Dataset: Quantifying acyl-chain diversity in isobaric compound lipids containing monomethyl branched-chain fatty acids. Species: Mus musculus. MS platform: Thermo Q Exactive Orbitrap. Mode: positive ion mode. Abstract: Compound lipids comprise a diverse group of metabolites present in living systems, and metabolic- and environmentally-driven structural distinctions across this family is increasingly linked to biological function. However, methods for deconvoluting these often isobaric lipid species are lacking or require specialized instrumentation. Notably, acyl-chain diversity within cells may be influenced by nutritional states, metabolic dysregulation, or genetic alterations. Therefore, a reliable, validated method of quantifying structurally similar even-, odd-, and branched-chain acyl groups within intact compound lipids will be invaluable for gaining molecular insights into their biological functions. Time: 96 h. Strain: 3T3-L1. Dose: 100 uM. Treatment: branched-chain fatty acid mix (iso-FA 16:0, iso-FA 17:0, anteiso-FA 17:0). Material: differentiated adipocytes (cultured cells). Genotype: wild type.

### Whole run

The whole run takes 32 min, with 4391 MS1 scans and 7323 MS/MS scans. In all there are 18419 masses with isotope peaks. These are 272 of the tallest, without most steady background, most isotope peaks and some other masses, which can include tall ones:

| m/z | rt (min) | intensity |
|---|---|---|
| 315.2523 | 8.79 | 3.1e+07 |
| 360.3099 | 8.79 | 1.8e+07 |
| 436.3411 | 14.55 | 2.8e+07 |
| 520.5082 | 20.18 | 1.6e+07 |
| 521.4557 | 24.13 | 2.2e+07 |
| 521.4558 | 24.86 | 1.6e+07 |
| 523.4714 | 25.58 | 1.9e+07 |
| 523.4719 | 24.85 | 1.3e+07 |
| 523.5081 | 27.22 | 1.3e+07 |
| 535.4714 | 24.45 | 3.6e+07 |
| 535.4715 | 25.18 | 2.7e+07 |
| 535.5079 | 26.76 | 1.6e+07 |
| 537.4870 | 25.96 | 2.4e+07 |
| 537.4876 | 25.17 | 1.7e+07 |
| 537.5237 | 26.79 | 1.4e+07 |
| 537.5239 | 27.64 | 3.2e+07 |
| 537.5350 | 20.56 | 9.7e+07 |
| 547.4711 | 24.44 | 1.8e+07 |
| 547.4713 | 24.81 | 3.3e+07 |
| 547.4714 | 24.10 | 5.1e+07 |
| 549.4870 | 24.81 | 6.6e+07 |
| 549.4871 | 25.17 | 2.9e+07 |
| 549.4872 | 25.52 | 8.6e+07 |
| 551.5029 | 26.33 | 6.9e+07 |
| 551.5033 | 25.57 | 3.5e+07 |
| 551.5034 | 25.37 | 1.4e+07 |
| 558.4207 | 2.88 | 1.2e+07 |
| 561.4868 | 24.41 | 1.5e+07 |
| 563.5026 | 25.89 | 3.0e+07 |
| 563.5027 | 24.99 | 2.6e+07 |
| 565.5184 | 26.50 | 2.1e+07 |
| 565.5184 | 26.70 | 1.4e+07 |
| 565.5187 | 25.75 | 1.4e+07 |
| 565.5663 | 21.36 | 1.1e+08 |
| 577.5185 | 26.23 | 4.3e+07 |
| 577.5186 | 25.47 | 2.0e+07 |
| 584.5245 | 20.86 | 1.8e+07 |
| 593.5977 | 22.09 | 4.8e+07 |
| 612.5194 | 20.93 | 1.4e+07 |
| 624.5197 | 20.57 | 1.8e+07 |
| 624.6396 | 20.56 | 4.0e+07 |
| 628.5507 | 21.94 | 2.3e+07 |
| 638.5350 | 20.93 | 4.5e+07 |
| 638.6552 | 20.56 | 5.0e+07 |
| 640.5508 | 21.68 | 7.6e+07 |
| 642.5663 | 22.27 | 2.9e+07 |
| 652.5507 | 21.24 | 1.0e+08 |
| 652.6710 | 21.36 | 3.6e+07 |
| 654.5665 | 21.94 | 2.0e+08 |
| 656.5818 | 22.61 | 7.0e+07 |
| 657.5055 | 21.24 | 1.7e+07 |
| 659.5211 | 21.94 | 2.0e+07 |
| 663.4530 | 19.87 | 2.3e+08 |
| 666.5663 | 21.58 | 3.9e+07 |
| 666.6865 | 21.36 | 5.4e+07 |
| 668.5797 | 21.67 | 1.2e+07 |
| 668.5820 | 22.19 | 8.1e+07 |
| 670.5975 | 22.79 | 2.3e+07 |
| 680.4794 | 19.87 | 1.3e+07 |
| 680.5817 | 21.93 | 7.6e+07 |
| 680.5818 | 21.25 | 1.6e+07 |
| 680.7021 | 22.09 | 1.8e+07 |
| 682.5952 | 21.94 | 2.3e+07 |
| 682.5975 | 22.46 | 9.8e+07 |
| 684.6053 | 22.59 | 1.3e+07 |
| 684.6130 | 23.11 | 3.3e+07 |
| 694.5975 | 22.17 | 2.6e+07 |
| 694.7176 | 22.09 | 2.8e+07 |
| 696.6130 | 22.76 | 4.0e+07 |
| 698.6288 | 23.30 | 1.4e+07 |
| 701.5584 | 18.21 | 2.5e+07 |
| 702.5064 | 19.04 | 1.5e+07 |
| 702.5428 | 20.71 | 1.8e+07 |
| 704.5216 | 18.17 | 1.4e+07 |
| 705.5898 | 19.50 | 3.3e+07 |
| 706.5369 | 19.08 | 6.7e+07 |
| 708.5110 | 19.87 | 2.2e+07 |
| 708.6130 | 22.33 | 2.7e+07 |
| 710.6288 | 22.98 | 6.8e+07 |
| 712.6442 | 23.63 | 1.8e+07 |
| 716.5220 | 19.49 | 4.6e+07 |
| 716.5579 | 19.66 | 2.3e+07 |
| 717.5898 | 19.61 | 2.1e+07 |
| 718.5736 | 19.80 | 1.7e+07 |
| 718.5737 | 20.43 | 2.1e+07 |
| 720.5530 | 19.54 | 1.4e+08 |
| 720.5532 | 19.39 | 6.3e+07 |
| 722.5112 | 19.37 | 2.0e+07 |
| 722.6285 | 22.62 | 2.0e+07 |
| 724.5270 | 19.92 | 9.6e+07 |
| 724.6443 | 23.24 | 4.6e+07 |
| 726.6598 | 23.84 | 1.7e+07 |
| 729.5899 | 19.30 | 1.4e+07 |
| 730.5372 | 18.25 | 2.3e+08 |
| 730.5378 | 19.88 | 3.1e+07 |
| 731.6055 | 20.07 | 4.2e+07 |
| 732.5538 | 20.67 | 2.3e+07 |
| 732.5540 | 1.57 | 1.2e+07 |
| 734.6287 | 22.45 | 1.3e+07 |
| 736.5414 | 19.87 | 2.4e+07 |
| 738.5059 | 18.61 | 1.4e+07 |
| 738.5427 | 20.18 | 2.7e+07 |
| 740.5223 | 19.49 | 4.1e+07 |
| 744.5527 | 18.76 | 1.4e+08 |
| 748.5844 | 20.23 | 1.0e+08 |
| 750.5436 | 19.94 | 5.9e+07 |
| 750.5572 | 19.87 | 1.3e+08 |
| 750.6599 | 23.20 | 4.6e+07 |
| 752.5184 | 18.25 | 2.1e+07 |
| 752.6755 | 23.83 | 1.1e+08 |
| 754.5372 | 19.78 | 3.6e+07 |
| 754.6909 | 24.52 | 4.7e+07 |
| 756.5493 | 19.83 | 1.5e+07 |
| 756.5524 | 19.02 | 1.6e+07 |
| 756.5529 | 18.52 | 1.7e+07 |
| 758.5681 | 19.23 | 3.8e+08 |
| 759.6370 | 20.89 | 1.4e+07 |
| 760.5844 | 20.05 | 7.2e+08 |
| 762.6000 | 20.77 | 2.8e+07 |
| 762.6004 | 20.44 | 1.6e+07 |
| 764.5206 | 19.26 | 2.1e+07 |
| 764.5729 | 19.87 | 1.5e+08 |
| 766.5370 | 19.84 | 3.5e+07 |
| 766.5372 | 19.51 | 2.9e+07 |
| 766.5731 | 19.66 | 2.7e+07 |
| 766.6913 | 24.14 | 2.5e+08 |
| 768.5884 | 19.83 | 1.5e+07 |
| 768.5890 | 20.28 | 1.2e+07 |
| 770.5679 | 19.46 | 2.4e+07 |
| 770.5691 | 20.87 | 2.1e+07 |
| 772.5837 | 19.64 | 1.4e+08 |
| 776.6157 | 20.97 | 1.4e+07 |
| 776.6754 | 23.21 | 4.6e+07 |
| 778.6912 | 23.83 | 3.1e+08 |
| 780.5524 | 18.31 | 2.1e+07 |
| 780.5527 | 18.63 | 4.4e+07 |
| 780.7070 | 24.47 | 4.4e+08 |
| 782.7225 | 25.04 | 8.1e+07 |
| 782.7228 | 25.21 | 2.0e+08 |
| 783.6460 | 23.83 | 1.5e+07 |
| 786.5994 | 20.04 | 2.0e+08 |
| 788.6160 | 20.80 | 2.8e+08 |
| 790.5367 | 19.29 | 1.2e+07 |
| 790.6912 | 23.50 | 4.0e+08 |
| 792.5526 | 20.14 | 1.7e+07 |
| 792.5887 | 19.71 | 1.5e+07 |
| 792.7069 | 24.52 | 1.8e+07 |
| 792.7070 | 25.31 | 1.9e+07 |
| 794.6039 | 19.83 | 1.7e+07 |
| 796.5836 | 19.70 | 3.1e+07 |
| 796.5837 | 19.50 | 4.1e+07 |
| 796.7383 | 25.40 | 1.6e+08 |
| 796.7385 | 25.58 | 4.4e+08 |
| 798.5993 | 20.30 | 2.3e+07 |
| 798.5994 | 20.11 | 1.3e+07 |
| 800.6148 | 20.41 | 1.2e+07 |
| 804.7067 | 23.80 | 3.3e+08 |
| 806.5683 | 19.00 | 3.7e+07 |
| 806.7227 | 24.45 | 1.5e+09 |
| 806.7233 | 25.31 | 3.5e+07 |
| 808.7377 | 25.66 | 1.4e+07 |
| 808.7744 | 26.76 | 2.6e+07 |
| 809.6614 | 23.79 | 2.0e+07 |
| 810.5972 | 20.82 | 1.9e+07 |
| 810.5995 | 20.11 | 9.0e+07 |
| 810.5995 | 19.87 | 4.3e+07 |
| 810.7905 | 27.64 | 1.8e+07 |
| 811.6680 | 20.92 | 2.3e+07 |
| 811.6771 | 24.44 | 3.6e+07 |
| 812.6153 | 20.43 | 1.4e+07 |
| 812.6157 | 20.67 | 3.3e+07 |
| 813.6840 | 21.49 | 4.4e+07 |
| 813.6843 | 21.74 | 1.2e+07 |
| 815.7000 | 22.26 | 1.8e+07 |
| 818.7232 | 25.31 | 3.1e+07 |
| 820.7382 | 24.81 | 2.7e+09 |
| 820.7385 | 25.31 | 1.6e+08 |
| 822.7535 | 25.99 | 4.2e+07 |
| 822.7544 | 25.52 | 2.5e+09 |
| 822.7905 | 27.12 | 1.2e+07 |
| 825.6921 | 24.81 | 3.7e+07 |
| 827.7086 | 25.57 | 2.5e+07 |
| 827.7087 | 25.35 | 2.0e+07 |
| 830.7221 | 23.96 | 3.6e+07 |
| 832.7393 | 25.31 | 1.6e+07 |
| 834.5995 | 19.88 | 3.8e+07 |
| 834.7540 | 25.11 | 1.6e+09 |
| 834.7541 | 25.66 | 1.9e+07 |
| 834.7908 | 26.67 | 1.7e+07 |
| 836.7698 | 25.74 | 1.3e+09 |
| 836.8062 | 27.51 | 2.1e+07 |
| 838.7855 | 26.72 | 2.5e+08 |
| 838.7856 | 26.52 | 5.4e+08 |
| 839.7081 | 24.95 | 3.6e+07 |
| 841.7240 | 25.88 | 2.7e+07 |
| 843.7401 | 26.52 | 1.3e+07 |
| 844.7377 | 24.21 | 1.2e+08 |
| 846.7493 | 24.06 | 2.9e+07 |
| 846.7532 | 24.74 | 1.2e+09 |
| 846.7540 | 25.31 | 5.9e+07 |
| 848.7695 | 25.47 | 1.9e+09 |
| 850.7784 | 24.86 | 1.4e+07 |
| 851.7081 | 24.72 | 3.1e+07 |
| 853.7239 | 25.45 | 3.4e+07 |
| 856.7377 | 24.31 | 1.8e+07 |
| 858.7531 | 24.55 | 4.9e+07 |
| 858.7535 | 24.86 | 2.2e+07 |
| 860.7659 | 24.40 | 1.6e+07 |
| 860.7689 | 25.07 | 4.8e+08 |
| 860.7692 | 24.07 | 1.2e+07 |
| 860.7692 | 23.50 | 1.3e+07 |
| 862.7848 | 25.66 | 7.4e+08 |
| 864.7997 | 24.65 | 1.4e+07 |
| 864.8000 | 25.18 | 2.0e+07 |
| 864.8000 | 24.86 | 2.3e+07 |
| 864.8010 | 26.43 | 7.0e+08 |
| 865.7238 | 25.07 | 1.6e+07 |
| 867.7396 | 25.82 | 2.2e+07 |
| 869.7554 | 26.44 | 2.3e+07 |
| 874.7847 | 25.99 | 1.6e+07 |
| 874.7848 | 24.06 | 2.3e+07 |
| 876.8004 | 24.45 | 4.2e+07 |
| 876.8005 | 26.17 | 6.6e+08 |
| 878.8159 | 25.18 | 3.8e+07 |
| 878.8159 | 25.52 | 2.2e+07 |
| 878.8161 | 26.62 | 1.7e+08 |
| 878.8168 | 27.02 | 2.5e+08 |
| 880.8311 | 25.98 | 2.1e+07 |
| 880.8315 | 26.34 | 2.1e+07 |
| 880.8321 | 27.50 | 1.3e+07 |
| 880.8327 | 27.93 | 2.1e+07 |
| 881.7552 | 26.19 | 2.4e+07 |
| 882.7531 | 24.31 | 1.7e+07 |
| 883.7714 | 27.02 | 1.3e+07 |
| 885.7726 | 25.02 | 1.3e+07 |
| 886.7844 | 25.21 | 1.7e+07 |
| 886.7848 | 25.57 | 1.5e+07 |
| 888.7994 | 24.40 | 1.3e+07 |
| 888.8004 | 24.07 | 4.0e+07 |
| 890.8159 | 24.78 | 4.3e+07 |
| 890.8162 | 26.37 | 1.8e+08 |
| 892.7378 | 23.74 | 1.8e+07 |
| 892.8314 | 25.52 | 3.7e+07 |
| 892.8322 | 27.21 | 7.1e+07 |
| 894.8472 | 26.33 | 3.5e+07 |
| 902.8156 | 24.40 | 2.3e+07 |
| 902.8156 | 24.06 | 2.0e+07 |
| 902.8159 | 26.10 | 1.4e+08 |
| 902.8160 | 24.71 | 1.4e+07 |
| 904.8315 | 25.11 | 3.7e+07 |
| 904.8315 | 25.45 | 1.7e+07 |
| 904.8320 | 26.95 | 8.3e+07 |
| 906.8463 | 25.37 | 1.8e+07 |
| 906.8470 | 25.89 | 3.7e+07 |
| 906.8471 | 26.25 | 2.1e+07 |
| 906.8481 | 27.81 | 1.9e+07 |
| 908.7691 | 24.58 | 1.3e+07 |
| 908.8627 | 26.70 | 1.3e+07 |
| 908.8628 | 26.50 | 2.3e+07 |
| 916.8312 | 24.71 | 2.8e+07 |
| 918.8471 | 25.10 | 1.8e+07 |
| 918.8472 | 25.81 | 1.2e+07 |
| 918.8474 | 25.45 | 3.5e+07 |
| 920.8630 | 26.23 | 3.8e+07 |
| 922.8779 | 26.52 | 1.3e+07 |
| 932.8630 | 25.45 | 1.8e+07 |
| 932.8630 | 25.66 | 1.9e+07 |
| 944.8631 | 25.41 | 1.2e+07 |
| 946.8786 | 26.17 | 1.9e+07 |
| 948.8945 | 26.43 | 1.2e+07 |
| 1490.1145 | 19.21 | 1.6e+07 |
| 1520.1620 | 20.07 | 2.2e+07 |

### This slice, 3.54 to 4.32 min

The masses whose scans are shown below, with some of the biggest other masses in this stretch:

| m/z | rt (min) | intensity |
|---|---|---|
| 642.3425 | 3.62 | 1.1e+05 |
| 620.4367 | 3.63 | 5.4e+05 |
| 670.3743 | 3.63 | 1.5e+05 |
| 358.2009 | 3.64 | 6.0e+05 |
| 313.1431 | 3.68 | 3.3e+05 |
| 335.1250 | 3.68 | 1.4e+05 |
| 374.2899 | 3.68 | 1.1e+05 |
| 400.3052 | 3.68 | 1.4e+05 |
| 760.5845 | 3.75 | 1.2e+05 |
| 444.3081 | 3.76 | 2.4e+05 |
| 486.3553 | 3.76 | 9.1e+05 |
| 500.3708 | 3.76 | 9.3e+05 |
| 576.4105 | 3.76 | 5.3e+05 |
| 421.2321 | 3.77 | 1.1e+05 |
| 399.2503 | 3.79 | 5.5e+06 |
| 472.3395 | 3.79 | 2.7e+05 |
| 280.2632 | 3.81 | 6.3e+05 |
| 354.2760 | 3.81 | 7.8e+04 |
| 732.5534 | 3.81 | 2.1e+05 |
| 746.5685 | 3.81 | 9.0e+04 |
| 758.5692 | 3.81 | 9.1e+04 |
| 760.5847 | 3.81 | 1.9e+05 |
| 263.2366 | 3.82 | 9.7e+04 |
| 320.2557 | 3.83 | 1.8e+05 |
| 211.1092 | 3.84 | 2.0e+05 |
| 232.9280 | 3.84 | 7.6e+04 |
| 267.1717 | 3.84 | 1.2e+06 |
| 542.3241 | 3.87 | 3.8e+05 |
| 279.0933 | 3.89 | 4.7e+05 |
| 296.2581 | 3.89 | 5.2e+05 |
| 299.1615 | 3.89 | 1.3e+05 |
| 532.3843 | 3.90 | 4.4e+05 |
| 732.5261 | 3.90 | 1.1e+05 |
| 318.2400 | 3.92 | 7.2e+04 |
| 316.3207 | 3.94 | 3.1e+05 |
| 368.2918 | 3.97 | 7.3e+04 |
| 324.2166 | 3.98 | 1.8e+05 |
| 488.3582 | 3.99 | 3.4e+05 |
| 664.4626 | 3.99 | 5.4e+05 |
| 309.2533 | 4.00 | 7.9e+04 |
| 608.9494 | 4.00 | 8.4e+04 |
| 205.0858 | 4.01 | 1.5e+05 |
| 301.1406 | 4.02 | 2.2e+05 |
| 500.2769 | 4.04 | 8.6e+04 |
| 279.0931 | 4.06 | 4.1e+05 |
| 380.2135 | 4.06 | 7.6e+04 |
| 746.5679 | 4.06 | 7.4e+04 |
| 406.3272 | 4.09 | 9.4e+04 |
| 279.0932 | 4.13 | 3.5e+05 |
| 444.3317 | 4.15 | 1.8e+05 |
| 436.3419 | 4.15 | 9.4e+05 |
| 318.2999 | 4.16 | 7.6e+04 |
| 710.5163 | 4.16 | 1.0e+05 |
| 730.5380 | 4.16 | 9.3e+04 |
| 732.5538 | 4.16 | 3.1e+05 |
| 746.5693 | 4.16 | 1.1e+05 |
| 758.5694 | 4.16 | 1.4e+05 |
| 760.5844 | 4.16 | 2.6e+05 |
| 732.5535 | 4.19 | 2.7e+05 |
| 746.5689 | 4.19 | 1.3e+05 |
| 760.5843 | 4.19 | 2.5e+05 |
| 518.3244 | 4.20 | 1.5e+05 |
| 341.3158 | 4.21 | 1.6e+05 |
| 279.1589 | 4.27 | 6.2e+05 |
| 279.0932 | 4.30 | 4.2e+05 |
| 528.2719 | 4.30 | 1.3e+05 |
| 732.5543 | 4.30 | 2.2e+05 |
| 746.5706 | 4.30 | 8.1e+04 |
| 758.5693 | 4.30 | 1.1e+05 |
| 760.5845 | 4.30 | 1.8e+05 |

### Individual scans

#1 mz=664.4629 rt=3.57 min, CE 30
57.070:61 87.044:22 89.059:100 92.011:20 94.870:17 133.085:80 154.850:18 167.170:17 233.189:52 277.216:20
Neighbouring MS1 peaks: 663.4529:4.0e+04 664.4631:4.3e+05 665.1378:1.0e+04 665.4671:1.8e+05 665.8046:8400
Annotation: Tentatively Oxtoxynol-10, CC(C)(C)CC(C)(C)c1ccc(OCCOCCOCCOCCOCCOCCOCCOCCOCCOCCO)cc1 (C34H62O11, [M+NH4]+). Class: Benzene and substituted derivatives.
Structure candidates for C34H62O11 [M+NH4]+, most likely first:
  Oxtoxynol-10, CC(C)(C)CC(C)(C)c1ccc(OCCOCCOCCOCCOCCOCCOCCOCCOCCOCCO)cc1: 0.53
  something else: 0.47
Peak formulas, by exact mass:
  277.216 = C18H29O2+
  233.189 = C16H25O+
  133.085 = C6H13O3+
  89.059 = C4H9O2+
  87.044 = C4H7O2+
  57.070 = C4H9+

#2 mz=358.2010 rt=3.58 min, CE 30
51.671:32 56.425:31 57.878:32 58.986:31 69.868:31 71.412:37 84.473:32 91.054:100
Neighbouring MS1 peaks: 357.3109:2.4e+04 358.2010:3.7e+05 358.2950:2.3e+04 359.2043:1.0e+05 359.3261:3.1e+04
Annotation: Best ion formula, uncertain: C21H28NO4+. A better scan would help confirm this. Some main peaks are unassigned, so the spectrum may be mixed.

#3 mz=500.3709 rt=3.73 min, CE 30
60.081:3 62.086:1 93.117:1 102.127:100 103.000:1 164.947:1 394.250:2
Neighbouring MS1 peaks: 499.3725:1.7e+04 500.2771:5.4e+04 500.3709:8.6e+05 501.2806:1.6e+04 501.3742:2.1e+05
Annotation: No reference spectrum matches. Tentative formulas, best first: C24H55NO7P+, score 0.16. By mass alone: 102.127 C6H16N+.

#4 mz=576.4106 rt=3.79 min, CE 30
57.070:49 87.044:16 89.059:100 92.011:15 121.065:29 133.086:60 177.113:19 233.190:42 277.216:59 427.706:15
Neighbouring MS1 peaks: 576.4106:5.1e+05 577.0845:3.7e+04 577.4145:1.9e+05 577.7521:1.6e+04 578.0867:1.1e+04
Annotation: Tentatively Anapoe-X-114, CC(C)(C)CC(C)(C)c1ccc(OCCOCCOCCOCCOCCOCCOCCOCCO)cc1 (C30H54O9, [M+NH4]+). Class: Benzene and substituted derivatives.
Structure candidates for C30H54O9 [M+NH4]+, most likely first:
  Anapoe-X-114, CC(C)(C)CC(C)(C)c1ccc(OCCOCCOCCOCCOCCOCCOCCOCCO)cc1: 0.69
  something else: 0.31
Peak formulas, by exact mass:
  277.216 = C18H29O2+
  233.190 = C16H25O+
  133.086 = C6H13O3+
  121.065 = C8H9O+
  89.059 = C4H9O2+
  87.044 = C4H7O2+
  57.070 = C4H9+

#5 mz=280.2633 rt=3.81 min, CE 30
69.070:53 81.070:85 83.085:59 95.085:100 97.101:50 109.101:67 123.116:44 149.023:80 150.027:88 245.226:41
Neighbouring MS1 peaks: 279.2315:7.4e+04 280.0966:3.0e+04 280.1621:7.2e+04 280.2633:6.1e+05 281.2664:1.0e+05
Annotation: The ion is C18H34NO+.
Peak formulas, by exact mass:
  245.226 = C18H29+ (loss of H2O + NH3)
  123.116 = C9H15+
  109.101 = C8H13+
  97.101 = C7H13+
  95.085 = C7H11+
  83.085 = C6H11+
  81.070 = C6H9+
  69.070 = C5H9+

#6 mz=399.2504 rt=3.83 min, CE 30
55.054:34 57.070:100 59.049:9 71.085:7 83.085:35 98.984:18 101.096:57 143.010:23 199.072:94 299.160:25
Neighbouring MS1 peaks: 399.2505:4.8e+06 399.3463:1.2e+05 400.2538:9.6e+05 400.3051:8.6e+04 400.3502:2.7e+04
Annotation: Best structure, with high confidence: Tri(butoxyethyl)phosphate, CCCCOCCOP(=O)(OCCOCCCC)OCCOCCCC (C18H39O7P, [M+H]+). Class: Organic phosphoric acids and derivatives.
Structure candidates for C18H39O7P [M+H]+, most likely first:
  Tri(butoxyethyl)phosphate, CCCCOCCOP(=O)(OCCOCCCC)OCCOCCCC: 0.97
  something else: 0.03
Peak formulas, by exact mass:
  299.160 = C12H28O6P+ (piece *OP(=O)(OCCOCCCC)OCCOCCCC)
  199.072 = C6H16O5P+
  143.010 = C2H8O5P+
  101.096 = C6H13O+ (piece *CCOCCCC)
  98.984 = H4O4P+
  83.085 = C6H11+
  71.085 = C5H11+
  59.049 = C3H7O+
  57.070 = C4H9+ (piece *CCCC)
  55.054 = C4H7+

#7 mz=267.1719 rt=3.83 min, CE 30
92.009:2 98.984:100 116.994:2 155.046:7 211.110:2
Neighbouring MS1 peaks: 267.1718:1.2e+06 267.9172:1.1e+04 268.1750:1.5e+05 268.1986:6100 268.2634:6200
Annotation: Best structure, with high confidence: Tributyl phosphate, CCCCOP(=O)(OCCCC)OCCCC (C12H27O4P, [M+H]+). Class: Organic phosphoric acids and derivatives.
Structure candidates for C12H27O4P [M+H]+, most likely first:
  Tributyl phosphate, CCCCOP(=O)(OCCCC)OCCCC: 0.91
  something else: 0.09
Peak formulas, by exact mass:
  155.046 = C4H12O4P+
  98.984 = H4O4P+

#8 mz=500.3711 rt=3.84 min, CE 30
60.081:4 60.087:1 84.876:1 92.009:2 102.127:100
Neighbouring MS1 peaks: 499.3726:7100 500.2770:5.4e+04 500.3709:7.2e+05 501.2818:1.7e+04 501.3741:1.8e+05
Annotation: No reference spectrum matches. Tentative formulas, best first: C31H50NO4+, score 0.14. By mass alone: 102.127 C6H16N+.

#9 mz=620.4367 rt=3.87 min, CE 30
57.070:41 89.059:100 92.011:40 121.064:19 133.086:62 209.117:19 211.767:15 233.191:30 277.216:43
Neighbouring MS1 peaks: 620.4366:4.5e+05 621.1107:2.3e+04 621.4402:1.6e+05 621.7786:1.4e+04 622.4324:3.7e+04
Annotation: [M+NH4]+ of C32H58O10; a weak lead is CCCCCCCCc1ccc(OCCOCCOCCOCCOCCOCCOCCOCCOCCO)cc1 or something close to it.
Peak formulas, by exact mass:
  277.216 = C18H29O2+
  209.117 = C12H17O3+
  133.086 = C6H13O3+
  121.064 = C8H9O+
  89.059 = C4H9O2+
  57.070 = C4H9+

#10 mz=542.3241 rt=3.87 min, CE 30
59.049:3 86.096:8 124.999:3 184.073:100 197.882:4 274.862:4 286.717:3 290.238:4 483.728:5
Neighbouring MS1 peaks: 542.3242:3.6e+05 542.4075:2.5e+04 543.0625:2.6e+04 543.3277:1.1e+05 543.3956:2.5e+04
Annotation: The ion is C28H49NO7P+. Class: Glycerophospholipids.
Peak formulas, by exact mass:
  184.073 = C5H15NO4P+
  86.096 = C5H12N+

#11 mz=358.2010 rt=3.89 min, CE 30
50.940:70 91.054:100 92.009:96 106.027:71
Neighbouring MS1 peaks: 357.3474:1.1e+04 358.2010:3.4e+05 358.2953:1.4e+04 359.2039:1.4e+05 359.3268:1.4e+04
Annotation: Best ion formula, uncertain: C21H28NO4+. A better scan would help confirm this.

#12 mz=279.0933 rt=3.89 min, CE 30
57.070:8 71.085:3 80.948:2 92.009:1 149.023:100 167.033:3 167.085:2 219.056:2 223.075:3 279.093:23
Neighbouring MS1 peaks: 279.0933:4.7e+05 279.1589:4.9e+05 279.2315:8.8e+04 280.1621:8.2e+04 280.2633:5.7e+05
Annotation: Best ion formula, uncertain: C18H16OP+. The call may need more than this one scan. Some main peaks are unassigned, so the spectrum may be mixed. The spectrum may be mixed.

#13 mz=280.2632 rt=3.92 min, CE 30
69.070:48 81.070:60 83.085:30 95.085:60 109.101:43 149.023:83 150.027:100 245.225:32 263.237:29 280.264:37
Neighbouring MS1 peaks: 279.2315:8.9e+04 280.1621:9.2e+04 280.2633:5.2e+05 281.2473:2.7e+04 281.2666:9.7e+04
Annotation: The ion is C18H34NO+.
Peak formulas, by exact mass:
  280.264 = C18H34NO+ (precursor)
  263.237 = C18H31O+ (loss of NH3)
  245.225 = C18H29+ (loss of H2O + NH3)
  109.101 = C8H13+
  95.085 = C7H11+
  83.085 = C6H11+
  81.070 = C6H9+
  69.070 = C5H9+

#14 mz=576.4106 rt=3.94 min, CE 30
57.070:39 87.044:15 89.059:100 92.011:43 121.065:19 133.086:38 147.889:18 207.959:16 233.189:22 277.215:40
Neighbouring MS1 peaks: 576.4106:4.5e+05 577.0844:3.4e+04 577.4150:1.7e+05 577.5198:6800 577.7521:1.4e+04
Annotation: Tentatively Anapoe-X-114, CC(C)(C)CC(C)(C)c1ccc(OCCOCCOCCOCCOCCOCCOCCOCCO)cc1 (C30H54O9, [M+NH4]+). Class: Benzene and substituted derivatives.
Structure candidates for C30H54O9 [M+NH4]+, most likely first:
  Anapoe-X-114, CC(C)(C)CC(C)(C)c1ccc(OCCOCCOCCOCCOCCOCCOCCOCCO)cc1: 0.67
  something else: 0.33
Peak formulas, by exact mass:
  277.215 = C18H29O2+
  233.189 = C16H25O+
  133.086 = C6H13O3+
  121.065 = C8H9O+
  89.059 = C4H9O2+
  87.044 = C4H7O2+
  57.070 = C4H9+

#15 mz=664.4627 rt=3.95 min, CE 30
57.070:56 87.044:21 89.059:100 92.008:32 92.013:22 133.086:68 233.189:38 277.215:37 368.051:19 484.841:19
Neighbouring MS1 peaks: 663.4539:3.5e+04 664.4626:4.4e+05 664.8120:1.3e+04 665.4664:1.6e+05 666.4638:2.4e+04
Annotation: Best ion formula, uncertain: C34H66NO11+.
Peak formulas, by exact mass:
  277.215 = C18H29O2+
  233.189 = C16H25O+
  133.086 = C6H13O3+
  89.059 = C4H9O2+
  87.044 = C4H7O2+
  57.070 = C4H9+

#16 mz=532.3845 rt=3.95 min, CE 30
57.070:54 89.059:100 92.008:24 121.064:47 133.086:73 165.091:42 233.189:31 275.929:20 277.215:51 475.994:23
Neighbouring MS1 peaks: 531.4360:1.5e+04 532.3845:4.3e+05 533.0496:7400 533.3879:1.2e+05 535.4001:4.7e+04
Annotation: Likely CC(C)(C)CC(C)(C)c1ccc(OCCOCCOCCOCCOCCOCCOCCO)cc1 (C28H50O8, [M+NH4]+). Class: Benzene and substituted derivatives.
Structure candidates for C28H50O8 [M+NH4]+, most likely first:
  CC(C)(C)CC(C)(C)c1ccc(OCCOCCOCCOCCOCCOCCOCCO)cc1: 0.75
  something else: 0.25
Peak formulas, by exact mass:
  277.215 = C18H29O2+ (piece *CCOCCOc1ccc(C(C)(C)CC(C)(C)C)cc1)
  233.189 = C16H25O+ (piece *CCOc1ccc(C(C)(C)CC(C)(C)C)cc1)
  165.091 = C10H13O2+
  121.064 = C8H9O+
  57.070 = C4H9+ (piece *C(C)(C)C)

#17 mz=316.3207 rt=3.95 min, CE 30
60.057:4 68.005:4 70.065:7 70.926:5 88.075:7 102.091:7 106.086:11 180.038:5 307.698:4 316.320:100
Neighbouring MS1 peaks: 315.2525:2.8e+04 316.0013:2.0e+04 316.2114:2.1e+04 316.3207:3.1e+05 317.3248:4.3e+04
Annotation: The ion is C19H42NO2+.
Structure candidates, most likely first:
  2-[2-hydroxyethyl(pentadecyl)amino]ethanol, CCCCCCCCCCCCCCCN(CCO)CCO as [M+H]+: 0.42
  FA 19:0, CCCCCCCCCCCCCCCCCCC(=O)O as [M+NH4]+: 0.14
  Methyl stearate, CCCCCCCCCCCCCCCCCC(=O)OC as [M+NH4]+: 0.13
  something else: 0.31
Peak formulas, by exact mass:
  316.320 = C19H42NO2+ (precursor)
  106.086 = C4H12NO2+
  102.091 = C5H12NO+
  88.075 = C4H10NO+
  70.065 = C4H8N+

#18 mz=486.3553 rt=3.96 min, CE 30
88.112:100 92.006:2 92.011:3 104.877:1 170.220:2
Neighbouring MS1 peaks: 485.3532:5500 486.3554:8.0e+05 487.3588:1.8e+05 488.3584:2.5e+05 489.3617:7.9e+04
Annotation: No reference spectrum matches. Tentative formulas, best first: C28H49NNaO4+, score 0.11. By mass alone: 88.112 C5H14N+.

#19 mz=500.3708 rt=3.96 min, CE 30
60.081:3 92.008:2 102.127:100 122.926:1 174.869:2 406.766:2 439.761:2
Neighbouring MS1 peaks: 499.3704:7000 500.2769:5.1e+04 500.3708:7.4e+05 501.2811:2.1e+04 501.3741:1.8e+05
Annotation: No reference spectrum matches. Tentative formulas, best first: C24H55NO7P+, score 0.13. By mass alone: 102.127 C6H16N+.

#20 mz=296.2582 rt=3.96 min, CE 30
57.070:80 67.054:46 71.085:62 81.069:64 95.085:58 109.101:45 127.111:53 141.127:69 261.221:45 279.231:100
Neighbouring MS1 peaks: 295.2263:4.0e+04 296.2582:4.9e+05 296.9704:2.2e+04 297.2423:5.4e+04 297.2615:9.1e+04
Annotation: The ion is C18H34NO2+.
Peak formulas, by exact mass:
  279.231 = C18H31O2+ (loss of NH3)
  261.221 = C18H29O+ (loss of H2O + NH3)
  141.127 = C9H17O+
  127.111 = C8H15O+
  109.101 = C8H13+
  95.085 = C7H11+
  81.069 = C6H9+
  71.085 = C5H11+
  67.054 = C5H7+
  57.070 = C4H9+

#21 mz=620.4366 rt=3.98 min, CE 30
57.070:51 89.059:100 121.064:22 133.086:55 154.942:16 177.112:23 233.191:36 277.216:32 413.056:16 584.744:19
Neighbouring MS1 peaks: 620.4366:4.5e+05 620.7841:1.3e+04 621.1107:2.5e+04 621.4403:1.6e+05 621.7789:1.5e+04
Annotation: [M+NH4]+ of C32H58O10; a weak lead is CCCCCCCCc1ccc(OCCOCCOCCOCCOCCOCCOCCOCCOCCO)cc1 or something close to it.
Peak formulas, by exact mass:
  277.216 = C18H29O2+
  177.112 = C8H17O4+
  133.086 = C6H13O3+
  121.064 = C8H9O+
  89.059 = C4H9O2+
  57.070 = C4H9+

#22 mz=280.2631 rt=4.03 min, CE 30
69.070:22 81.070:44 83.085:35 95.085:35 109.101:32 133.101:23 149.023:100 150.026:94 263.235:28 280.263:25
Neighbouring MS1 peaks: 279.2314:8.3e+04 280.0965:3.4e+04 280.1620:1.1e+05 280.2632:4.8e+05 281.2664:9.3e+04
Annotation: The ion is C18H34NO+.
Peak formulas, by exact mass:
  280.263 = C18H34NO+ (precursor)
  133.101 = C10H13+
  109.101 = C8H13+
  95.085 = C7H11+
  83.085 = C6H11+
  81.070 = C6H9+
  69.070 = C5H9+

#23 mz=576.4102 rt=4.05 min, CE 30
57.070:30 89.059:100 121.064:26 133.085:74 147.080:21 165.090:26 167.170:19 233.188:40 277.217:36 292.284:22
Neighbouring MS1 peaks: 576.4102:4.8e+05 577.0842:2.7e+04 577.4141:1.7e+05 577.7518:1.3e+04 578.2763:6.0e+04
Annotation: Tentatively Anapoe-X-114, CC(C)(C)CC(C)(C)c1ccc(OCCOCCOCCOCCOCCOCCOCCOCCO)cc1 (C30H54O9, [M+NH4]+). Class: Benzene and substituted derivatives.
Structure candidates for C30H54O9 [M+NH4]+, most likely first:
  Anapoe-X-114, CC(C)(C)CC(C)(C)c1ccc(OCCOCCOCCOCCOCCOCCOCCOCCO)cc1: 0.69
  something else: 0.31
Peak formulas, by exact mass:
  165.090 = C10H13O2+
  147.080 = C10H11O+
  133.085 = C6H13O3+
  121.064 = C8H9O+
  89.059 = C4H9O2+
  57.070 = C4H9+

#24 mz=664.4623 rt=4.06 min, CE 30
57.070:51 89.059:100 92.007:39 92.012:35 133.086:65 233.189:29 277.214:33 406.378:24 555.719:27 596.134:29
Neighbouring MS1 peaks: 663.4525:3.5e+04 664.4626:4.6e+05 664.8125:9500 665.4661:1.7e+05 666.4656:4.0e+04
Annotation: Best ion formula, uncertain: C34H66NO11+.
Peak formulas, by exact mass:
  233.189 = C16H25O+
  133.086 = C6H13O3+
  89.059 = C4H9O2+
  57.070 = C4H9+

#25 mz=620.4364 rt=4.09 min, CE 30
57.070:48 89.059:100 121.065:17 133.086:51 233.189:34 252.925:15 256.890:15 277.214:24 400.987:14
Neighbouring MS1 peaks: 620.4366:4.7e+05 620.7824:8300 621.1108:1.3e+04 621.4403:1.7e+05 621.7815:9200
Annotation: [M+NH4]+ of C32H58O10; a weak lead is CCCCCCCCc1ccc(OCCOCCOCCOCCOCCOCCOCCOCCOCCO)cc1 or something close to it.
Peak formulas, by exact mass:
  233.189 = C16H25O+
  133.086 = C6H13O3+
  121.065 = C8H9O+
  89.059 = C4H9O2+
  57.070 = C4H9+

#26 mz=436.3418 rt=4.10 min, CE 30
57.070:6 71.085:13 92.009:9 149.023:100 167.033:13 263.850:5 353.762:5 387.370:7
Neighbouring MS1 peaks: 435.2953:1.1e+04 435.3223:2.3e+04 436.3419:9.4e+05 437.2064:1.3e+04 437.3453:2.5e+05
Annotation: The ion is C26H46NO4+. Class: Benzene and substituted derivatives. Possibly formed in the source.
Peak formulas, by exact mass:
  167.033 = C8H7O4+
  149.023 = C8H5O3+
  71.085 = C5H11+
  57.070 = C4H9+

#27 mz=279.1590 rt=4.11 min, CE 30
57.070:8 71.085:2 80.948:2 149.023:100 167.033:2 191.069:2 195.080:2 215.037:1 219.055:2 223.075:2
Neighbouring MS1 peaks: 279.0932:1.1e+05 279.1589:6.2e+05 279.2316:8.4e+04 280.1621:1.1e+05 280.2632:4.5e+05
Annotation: The ion is C16H23O4+. Class: Benzene and substituted derivatives. Possibly formed in the source.
Peak formulas, by exact mass:
  149.023 = C8H5O3+
  57.070 = C4H9+

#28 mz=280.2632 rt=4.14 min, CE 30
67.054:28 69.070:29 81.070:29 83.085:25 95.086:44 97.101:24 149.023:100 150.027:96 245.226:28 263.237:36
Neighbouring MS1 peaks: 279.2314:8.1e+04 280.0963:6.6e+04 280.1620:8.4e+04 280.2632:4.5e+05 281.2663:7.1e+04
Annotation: The ion is C18H34NO+.
Peak formulas, by exact mass:
  263.237 = C18H31O+ (loss of NH3)
  245.226 = C18H29+ (loss of H2O + NH3)
  97.101 = C7H13+
  95.086 = C7H11+
  83.085 = C6H11+
  81.070 = C6H9+
  69.070 = C5H9+
  67.054 = C5H7+

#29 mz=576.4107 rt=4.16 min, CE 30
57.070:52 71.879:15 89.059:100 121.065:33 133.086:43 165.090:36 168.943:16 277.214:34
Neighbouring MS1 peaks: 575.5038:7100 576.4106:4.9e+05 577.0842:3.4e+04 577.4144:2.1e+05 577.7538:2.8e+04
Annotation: Tentatively Anapoe-X-114, CC(C)(C)CC(C)(C)c1ccc(OCCOCCOCCOCCOCCOCCOCCOCCO)cc1 (C30H54O9, [M+NH4]+). Class: Benzene and substituted derivatives.
Structure candidates for C30H54O9 [M+NH4]+, most likely first:
  Anapoe-X-114, CC(C)(C)CC(C)(C)c1ccc(OCCOCCOCCOCCOCCOCCOCCOCCO)cc1: 0.69
  something else: 0.31
Peak formulas, by exact mass:
  165.090 = C10H13O2+
  133.086 = C6H13O3+
  121.065 = C8H9O+
  89.059 = C4H9O2+
  57.070 = C4H9+

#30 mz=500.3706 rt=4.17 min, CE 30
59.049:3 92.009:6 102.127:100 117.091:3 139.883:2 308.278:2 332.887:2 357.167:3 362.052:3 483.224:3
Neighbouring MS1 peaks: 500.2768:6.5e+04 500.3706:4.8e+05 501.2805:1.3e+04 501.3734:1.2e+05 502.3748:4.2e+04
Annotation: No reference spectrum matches. Tentative formulas, best first: C24H55NO7P+, score 0.17. By mass alone: 102.127 C6H16N+.

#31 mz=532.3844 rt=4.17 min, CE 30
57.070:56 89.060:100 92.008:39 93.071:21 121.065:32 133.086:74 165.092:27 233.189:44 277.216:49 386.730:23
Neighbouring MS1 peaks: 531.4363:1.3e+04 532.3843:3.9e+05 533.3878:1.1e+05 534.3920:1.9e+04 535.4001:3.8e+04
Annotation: Likely CC(C)(C)CC(C)(C)c1ccc(OCCOCCOCCOCCOCCOCCOCCO)cc1 (C28H50O8, [M+NH4]+). Class: Benzene and substituted derivatives.
Structure candidates for C28H50O8 [M+NH4]+, most likely first:
  CC(C)(C)CC(C)(C)c1ccc(OCCOCCOCCOCCOCCOCCOCCO)cc1: 0.74
  something else: 0.26
Peak formulas, by exact mass:
  277.216 = C18H29O2+ (piece *CCOCCOc1ccc(C(C)(C)CC(C)(C)C)cc1)
  233.189 = C16H25O+ (piece *CCOc1ccc(C(C)(C)CC(C)(C)C)cc1)
  121.065 = C8H9O+
  57.070 = C4H9+ (piece *C(C)(C)C)

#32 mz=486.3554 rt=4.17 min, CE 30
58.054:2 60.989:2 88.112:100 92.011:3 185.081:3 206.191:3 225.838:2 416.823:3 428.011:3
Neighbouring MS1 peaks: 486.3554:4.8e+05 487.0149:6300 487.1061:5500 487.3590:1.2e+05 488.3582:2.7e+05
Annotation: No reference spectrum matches. Tentative formulas, best first: C28H49NNaO4+, score 0.08. By mass alone: 88.112 C5H14N+.

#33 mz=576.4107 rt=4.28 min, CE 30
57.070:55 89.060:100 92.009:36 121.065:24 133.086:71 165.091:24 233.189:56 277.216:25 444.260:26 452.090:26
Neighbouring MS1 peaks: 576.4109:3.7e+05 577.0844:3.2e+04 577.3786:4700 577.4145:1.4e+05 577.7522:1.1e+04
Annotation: Tentatively Anapoe-X-114, CC(C)(C)CC(C)(C)c1ccc(OCCOCCOCCOCCOCCOCCOCCOCCO)cc1 (C30H54O9, [M+NH4]+). Class: Benzene and substituted derivatives.
Structure candidates for C30H54O9 [M+NH4]+, most likely first:
  Anapoe-X-114, CC(C)(C)CC(C)(C)c1ccc(OCCOCCOCCOCCOCCOCCOCCOCCO)cc1: 0.68
  something else: 0.32
Peak formulas, by exact mass:
  277.216 = C18H29O2+
  233.189 = C16H25O+
  165.091 = C10H13O2+
  133.086 = C6H13O3+
  121.065 = C8H9O+
  89.060 = C4H9O2+
  57.070 = C4H9+

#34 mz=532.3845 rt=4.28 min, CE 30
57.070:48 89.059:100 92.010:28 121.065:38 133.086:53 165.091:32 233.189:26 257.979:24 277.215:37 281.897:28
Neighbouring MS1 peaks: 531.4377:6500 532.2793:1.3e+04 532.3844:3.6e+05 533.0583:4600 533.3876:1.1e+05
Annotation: Likely CC(C)(C)CC(C)(C)c1ccc(OCCOCCOCCOCCOCCOCCOCCO)cc1 (C28H50O8, [M+NH4]+). Class: Benzene and substituted derivatives.
Structure candidates for C28H50O8 [M+NH4]+, most likely first:
  CC(C)(C)CC(C)(C)c1ccc(OCCOCCOCCOCCOCCOCCOCCO)cc1: 0.75
  something else: 0.25
Peak formulas, by exact mass:
  277.215 = C18H29O2+ (piece *CCOCCOc1ccc(C(C)(C)CC(C)(C)C)cc1)
  233.189 = C16H25O+ (piece *CCOc1ccc(C(C)(C)CC(C)(C)C)cc1)
  165.091 = C10H13O2+
  121.065 = C8H9O+
  57.070 = C4H9+ (piece *C(C)(C)C)

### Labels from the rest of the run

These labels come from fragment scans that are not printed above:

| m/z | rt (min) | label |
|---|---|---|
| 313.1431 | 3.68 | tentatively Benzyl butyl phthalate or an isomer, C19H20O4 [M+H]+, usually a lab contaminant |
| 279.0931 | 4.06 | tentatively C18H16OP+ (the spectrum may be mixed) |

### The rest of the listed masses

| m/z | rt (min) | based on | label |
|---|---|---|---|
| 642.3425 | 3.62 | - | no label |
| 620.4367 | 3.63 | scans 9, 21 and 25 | tentatively CCCCCCCCc1ccc(OCCOCCOCCOCCOCCOCCOCCOCCOCCO)cc1 or an isomer, C32H58O10 [M+NH4]+, usually a lab contaminant |
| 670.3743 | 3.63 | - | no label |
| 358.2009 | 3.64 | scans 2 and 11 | tentatively C21H28NO4+ (the spectrum may be mixed) |
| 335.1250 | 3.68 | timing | probably [M+Na]+ of the molecule that gives 313.1431 (tentatively Benzyl butyl phthalate or an isomer), usually a lab contaminant |
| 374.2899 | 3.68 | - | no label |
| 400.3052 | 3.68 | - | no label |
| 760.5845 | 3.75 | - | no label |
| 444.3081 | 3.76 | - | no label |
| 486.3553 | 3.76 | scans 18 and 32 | no label |
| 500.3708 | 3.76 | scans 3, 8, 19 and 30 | no label |
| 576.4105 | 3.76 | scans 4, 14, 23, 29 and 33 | tentatively Anapoe-X-114, C30H54O9 [M+NH4]+, usually a lab contaminant |
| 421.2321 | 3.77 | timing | probably [M+Na]+ of the molecule that gives 399.2503 (Tri(butoxyethyl)phosphate), usually a lab contaminant |
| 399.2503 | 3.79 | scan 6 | Tri(butoxyethyl)phosphate, C18H39O7P [M+H]+, usually a lab contaminant |
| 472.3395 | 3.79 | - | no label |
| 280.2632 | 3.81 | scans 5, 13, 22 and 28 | C18H34NO+ |
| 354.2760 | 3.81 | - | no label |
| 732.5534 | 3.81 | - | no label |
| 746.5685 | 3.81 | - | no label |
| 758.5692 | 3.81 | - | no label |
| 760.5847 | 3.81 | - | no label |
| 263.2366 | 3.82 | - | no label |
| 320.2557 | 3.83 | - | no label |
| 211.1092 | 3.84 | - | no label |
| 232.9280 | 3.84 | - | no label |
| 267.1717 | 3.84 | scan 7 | Tributyl phosphate, C12H27O4P [M+H]+, usually a lab contaminant |
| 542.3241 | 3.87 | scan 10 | C28H49NO7P+ |
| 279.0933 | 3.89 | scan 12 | tentatively C18H16OP+ (the spectrum may be mixed) |
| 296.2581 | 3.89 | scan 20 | C18H34NO2+ |
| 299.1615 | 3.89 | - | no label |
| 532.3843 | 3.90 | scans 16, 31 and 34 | likely CC(C)(C)CC(C)(C)c1ccc(OCCOCCOCCOCCOCCOCCOCCO)cc1, C28H50O8 [M+NH4]+, usually a lab contaminant |
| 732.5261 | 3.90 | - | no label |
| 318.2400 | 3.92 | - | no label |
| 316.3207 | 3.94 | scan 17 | C19H42NO2+ |
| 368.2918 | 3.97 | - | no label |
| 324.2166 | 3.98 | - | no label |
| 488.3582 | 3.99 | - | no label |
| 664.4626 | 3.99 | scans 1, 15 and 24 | tentatively Oxtoxynol-10, C34H62O11 [M+NH4]+, usually a lab contaminant |
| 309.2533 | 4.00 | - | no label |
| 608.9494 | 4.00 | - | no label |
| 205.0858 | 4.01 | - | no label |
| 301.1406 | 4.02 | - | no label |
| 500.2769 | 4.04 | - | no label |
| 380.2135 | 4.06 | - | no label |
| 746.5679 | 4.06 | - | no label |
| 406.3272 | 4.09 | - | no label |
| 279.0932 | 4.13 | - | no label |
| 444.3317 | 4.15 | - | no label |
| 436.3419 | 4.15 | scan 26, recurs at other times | C26H46NO4+ (perhaps background, or a peak's tail) |
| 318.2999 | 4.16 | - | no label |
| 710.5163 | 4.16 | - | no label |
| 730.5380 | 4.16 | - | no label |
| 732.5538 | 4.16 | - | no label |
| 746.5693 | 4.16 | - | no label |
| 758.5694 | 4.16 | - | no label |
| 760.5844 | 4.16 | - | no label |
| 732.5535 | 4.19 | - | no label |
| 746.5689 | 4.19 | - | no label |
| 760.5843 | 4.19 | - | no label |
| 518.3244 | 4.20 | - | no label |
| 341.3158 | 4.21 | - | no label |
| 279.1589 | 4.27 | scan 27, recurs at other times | C16H23O4+ (perhaps background, or a peak's tail) |
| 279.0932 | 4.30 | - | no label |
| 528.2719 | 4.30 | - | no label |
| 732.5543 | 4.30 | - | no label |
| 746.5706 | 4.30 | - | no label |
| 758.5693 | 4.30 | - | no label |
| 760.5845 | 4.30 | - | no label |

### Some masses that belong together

- At 3.68 min, 2 masses probably come from one molecule, tentatively Benzyl butyl phthalate or an isomer (C19H20O4), usually a lab contaminant: 313.1431 [M+H]+ and 335.1250 [M+Na]+.
- At 3.79 min, 2 masses probably come from one molecule, Tri(butoxyethyl)phosphate (C18H39O7P), usually a lab contaminant: 399.2503 [M+H]+ and 421.2321 [M+Na]+.